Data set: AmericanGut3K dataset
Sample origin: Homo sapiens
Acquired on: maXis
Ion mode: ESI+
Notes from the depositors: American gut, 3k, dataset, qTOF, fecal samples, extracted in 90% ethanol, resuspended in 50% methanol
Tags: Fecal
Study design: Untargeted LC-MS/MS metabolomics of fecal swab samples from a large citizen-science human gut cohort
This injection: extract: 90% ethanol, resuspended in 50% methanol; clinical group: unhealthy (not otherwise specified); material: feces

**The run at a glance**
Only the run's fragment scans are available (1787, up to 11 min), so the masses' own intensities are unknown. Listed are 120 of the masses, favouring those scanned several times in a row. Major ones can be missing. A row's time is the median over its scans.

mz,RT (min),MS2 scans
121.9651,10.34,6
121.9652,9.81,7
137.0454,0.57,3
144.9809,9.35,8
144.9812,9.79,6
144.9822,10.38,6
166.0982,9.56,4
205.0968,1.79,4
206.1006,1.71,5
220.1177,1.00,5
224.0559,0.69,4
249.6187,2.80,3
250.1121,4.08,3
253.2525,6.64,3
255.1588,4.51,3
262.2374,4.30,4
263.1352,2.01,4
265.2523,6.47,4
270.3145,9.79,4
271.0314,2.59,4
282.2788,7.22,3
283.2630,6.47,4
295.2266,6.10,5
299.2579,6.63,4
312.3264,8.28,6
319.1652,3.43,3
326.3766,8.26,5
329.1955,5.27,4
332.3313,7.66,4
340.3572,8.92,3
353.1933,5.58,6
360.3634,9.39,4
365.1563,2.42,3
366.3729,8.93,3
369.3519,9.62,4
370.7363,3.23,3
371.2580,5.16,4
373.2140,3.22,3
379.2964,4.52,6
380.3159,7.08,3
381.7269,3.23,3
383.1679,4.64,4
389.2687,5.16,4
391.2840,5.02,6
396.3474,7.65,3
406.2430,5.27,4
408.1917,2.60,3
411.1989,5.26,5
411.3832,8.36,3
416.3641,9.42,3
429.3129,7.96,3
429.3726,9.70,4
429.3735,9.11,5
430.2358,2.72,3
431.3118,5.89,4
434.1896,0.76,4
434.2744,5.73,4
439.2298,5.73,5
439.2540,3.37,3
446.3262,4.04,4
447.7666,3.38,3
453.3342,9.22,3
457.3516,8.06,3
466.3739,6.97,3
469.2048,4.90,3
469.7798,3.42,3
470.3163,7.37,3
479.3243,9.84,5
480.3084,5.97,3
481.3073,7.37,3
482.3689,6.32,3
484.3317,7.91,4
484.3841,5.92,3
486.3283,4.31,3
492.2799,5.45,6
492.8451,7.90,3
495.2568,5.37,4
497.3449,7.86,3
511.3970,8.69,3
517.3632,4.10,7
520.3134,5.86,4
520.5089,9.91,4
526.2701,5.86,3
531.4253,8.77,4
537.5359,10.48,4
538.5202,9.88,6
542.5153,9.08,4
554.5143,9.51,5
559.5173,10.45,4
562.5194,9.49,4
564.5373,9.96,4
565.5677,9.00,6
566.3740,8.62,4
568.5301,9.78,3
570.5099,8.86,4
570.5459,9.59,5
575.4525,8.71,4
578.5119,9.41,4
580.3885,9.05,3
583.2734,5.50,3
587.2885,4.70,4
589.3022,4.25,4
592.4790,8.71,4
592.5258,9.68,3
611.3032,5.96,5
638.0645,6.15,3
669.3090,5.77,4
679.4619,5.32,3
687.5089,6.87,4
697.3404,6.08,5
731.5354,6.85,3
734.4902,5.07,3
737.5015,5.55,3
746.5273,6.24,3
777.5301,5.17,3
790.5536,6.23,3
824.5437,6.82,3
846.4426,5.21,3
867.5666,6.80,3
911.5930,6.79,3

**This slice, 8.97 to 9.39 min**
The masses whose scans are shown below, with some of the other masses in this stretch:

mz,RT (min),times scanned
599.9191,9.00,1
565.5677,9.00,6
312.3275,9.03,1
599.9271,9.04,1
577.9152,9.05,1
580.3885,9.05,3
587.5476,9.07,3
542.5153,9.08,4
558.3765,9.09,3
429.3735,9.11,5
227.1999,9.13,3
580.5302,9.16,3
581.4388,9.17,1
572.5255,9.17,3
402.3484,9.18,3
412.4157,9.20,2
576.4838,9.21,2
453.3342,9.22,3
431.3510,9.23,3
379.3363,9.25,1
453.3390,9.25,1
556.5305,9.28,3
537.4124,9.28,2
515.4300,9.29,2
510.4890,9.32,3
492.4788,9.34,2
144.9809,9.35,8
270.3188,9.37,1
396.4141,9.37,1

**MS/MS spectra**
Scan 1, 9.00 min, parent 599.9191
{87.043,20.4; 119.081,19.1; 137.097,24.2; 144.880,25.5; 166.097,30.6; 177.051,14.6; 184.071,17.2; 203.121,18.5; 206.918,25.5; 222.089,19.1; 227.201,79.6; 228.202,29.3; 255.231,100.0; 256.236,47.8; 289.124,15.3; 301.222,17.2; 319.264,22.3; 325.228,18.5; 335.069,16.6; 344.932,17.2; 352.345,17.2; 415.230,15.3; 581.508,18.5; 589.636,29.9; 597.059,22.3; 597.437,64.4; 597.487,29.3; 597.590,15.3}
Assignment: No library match. No formula scored well. Fragments with one fitting formula: 166.097 C8H12N3O+, 119.081 C4H11N2O2+, 87.043 C4H7O2+.

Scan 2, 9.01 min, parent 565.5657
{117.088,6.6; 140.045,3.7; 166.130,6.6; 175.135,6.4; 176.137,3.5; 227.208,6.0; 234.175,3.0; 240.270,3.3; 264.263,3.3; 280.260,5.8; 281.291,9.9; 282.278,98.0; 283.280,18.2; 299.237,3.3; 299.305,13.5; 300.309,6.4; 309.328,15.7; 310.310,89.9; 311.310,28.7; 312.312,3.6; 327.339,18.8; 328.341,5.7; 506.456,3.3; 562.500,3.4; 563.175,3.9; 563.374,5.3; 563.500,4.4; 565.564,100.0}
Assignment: Best ion formula, uncertain: C36H73N2O2+. This scan alone may not settle the call. Estimated probability 0.82.
Ranked candidates for C36H72N2O2 [M+H]+: N-[2-(hexadecanoylamino)ethyl]octadecanamide, CCCCCCCCCCCCCCCCCC(=O)NCCNC(=O)CCCCCCCCCCCCCCC (0.22); N-[4-(hexadecanoylamino)butyl]hexadecanamide, CCCCCCCCCCCCCCCC(=O)NCCCCNC(=O)CCCCCCCCCCCCCCC (0.09); something else (0.69)
Peaks: 282.278 C18H36NO+; 299.305 C18H39N2O+; 310.310 C20H40NO+; 565.564 C36H73N2O2+ precursor

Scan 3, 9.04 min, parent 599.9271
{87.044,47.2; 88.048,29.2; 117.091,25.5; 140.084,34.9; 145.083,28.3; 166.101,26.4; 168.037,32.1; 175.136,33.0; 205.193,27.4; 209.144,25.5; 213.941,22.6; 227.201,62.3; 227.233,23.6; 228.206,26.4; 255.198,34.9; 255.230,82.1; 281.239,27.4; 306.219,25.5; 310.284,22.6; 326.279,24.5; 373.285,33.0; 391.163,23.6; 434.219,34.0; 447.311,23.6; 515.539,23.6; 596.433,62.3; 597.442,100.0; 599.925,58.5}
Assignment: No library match. No formula scored well. Fragments with one fitting formula: 117.091 C6H13O2+, 87.044 C4H7O2+.

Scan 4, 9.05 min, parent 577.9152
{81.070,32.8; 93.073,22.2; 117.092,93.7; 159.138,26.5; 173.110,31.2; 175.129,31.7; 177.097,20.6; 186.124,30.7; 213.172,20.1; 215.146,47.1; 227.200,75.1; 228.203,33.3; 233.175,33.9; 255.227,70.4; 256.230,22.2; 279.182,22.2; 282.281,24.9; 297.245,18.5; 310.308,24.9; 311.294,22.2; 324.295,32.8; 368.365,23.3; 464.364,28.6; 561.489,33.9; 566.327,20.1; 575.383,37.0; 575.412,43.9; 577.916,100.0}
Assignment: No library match. No formula scored well. Fragments with one fitting formula: 159.138 C9H19O2+, 81.070 C6H9+.

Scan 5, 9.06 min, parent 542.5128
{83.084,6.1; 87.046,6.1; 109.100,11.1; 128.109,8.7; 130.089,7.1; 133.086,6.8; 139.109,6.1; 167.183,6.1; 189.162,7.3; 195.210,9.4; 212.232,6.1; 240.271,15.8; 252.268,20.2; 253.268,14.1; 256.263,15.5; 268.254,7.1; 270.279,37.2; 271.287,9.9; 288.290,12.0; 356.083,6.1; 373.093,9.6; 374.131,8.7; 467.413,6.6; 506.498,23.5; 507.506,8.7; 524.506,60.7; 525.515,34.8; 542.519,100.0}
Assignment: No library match. No formula scored well. Fragments with one fitting formula: 133.086 C6H13O3+.

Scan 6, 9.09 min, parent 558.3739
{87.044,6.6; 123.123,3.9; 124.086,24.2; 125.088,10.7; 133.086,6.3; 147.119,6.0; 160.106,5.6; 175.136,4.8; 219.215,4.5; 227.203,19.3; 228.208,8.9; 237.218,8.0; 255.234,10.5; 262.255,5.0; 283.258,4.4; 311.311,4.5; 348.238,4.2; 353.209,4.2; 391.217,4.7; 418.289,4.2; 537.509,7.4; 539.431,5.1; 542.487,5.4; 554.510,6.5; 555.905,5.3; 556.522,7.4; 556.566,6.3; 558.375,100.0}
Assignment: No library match. No formula scored well. Fragments with one fitting formula: 124.086 C6H10N3+, 87.044 C4H7O2+.

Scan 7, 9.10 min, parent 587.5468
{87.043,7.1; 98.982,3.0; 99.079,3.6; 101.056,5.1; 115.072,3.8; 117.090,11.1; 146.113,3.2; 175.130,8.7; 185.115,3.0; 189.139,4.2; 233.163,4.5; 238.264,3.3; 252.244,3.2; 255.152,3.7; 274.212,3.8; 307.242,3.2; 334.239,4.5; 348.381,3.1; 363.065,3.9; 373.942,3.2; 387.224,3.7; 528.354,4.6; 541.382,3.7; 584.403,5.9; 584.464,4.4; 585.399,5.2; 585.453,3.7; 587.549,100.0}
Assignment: Composition C36H72N2NaO2+; not identified further. Another ion of the same compound would help confirm this.

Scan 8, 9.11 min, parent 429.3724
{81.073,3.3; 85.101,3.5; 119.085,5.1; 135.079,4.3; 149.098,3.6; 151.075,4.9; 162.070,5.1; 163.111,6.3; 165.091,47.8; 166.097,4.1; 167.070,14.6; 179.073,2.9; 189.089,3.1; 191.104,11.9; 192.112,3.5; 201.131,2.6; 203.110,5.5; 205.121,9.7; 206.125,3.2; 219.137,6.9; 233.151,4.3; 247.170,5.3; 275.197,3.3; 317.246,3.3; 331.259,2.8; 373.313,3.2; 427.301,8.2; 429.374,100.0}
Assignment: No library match. No formula scored well. Fragments with one fitting formula: 119.085 C9H11+, 85.101 C6H13+.

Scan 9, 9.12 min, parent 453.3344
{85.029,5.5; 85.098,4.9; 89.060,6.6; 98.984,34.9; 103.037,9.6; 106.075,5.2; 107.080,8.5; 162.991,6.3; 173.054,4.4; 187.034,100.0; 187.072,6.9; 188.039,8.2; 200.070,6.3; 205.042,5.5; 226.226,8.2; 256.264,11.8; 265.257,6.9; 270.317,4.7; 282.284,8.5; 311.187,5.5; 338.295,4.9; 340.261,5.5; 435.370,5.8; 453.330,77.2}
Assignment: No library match. No formula scored well. Fragments with one fitting formula: 107.080 C3H11N2O2+, 89.060 C4H9O2+, 85.029 C4H5O2+.

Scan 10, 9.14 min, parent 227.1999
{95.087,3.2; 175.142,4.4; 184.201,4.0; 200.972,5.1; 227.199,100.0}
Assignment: Best ion formula, uncertain: C14H27O2+.

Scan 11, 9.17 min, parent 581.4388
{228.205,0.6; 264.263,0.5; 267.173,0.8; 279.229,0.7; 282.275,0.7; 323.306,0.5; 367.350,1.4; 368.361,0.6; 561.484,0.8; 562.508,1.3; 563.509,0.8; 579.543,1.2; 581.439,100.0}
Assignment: Best ion formula, uncertain: C32H62NaO7+. This scan alone may not settle the call.

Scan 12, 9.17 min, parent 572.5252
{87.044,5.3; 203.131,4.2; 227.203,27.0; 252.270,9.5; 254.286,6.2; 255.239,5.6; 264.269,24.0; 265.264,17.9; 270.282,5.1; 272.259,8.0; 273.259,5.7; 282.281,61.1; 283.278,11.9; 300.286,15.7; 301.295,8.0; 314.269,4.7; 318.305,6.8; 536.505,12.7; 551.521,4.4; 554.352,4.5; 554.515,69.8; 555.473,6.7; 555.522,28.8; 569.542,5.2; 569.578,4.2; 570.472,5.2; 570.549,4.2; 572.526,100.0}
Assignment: Best ion formula, uncertain: C34H70NO5+. This scan alone may not settle the call.

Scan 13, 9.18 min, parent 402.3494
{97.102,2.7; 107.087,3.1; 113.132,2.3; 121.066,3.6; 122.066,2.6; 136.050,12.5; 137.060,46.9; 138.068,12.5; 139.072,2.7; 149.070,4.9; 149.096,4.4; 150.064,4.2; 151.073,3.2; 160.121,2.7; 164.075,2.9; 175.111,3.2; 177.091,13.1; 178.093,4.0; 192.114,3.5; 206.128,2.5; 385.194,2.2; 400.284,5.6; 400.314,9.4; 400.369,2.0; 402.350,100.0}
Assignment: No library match. Candidate ion formulas, none certain: C23H49NO2P+ 0.09. Fragments with one fitting formula: 149.096 C10H13O+, 137.060 C8H9O2+, 97.102 C7H13+.

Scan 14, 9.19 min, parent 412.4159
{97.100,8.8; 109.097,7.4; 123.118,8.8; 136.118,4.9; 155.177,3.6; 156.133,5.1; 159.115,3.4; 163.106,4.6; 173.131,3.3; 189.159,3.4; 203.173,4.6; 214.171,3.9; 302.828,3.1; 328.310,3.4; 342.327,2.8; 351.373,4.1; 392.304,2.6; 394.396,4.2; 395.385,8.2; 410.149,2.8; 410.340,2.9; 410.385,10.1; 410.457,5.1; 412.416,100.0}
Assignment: Best ion formula, uncertain: C26H54NO2+. This scan alone may not settle the call.

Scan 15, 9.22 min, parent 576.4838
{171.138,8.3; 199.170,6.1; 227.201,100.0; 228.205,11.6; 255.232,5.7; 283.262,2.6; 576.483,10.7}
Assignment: Best ion formula, uncertain: C32H66NO7+. Another ion of the same compound would help confirm this.

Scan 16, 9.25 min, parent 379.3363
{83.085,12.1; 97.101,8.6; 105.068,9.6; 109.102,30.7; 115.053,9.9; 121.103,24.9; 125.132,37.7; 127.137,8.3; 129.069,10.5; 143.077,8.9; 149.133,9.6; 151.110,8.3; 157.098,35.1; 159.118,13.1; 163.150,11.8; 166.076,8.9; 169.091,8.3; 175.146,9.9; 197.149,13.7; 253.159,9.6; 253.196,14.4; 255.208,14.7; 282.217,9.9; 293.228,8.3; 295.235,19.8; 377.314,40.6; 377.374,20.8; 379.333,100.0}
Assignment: Best ion formula, uncertain: C28H43+. Another ion of the same compound would help confirm this.

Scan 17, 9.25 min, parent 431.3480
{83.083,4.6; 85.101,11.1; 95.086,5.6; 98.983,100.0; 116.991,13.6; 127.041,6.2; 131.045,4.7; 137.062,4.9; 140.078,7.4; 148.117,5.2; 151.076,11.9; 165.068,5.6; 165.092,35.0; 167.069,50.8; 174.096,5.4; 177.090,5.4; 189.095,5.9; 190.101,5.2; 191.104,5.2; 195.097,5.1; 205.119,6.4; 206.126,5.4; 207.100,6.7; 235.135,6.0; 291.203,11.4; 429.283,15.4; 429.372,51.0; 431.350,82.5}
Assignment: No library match. No formula scored well. Fragments with one fitting formula: 95.086 C7H11+, 85.101 C6H13+.

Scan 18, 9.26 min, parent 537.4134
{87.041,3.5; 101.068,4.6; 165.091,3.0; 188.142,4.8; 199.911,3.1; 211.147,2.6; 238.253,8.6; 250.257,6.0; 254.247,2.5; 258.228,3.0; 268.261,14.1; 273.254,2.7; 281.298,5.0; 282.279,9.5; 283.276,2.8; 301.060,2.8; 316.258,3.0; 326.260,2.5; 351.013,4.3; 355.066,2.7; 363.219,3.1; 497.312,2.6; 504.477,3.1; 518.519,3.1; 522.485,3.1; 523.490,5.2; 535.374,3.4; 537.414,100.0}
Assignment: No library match. No formula scored well. Fragments with one fitting formula: 165.091 C10H13O2+.

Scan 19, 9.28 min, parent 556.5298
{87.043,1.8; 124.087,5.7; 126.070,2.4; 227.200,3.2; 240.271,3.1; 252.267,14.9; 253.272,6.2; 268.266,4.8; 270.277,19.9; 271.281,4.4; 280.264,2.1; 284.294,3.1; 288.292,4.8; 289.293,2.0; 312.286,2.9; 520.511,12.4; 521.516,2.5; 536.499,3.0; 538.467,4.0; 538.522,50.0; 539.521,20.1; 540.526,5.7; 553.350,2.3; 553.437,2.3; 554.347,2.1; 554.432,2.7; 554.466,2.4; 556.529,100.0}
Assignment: Composition C34H70NO4+; not identified further. This scan alone may not settle the call.

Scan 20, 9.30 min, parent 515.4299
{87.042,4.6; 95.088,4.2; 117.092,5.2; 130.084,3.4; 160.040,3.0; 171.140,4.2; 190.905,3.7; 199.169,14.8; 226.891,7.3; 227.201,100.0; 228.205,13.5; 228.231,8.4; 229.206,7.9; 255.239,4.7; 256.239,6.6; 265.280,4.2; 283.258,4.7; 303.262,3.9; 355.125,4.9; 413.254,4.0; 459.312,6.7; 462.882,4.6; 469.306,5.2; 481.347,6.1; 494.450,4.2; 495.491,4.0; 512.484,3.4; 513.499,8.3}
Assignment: Best ion formula, uncertain: C30H59O6+. Estimated probability 0.82.
Ranked candidates for C30H58O6 [M+H]+: 2-[2-(2-dodecanoyloxyethoxy)ethoxy]ethyl dodecanoate, CCCCCCCCCCCC(=O)OCCOCCOCCOC(=O)CCCCCCCCCCC (0.19); something else (0.81)
Peaks: 199.169 C12H23O2+; 227.201 C14H27O2+

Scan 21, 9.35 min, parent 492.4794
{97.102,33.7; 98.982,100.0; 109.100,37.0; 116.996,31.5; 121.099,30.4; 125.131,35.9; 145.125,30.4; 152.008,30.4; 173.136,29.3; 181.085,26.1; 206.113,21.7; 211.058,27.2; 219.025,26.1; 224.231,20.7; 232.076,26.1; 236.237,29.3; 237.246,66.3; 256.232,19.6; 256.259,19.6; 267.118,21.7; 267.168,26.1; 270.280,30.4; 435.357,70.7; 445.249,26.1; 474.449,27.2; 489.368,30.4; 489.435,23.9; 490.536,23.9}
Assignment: Composition C32H62NO2+; not identified further. This scan alone may not settle the call. Much of the strong signal is not assigned to this ion.

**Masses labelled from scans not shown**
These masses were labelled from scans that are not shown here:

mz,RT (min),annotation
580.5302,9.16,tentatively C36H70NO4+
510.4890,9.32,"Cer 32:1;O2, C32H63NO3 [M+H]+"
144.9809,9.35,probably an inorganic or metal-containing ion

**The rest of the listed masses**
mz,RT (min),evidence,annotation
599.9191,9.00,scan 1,unknown
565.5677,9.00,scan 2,tentatively C36H73N2O2+
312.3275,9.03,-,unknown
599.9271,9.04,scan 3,unknown
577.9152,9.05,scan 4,unknown
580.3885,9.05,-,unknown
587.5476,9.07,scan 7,probably C36H72N2NaO2+
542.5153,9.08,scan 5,unknown
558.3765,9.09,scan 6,unknown
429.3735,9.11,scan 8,unknown
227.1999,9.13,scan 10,tentatively C14H27O2+
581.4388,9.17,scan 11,tentatively C32H62NaO7+
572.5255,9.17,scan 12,tentatively C34H70NO5+
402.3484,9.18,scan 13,unknown
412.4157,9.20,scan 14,tentatively C26H54NO2+
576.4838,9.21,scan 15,tentatively C32H66NO7+
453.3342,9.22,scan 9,unknown
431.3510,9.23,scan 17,unknown
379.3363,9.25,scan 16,tentatively C28H43+
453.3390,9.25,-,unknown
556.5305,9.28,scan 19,probably C34H70NO4+
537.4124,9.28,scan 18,unknown
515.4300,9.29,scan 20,tentatively C30H59O6+
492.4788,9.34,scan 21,probably C32H62NO2+ (the spectrum may be mixed)
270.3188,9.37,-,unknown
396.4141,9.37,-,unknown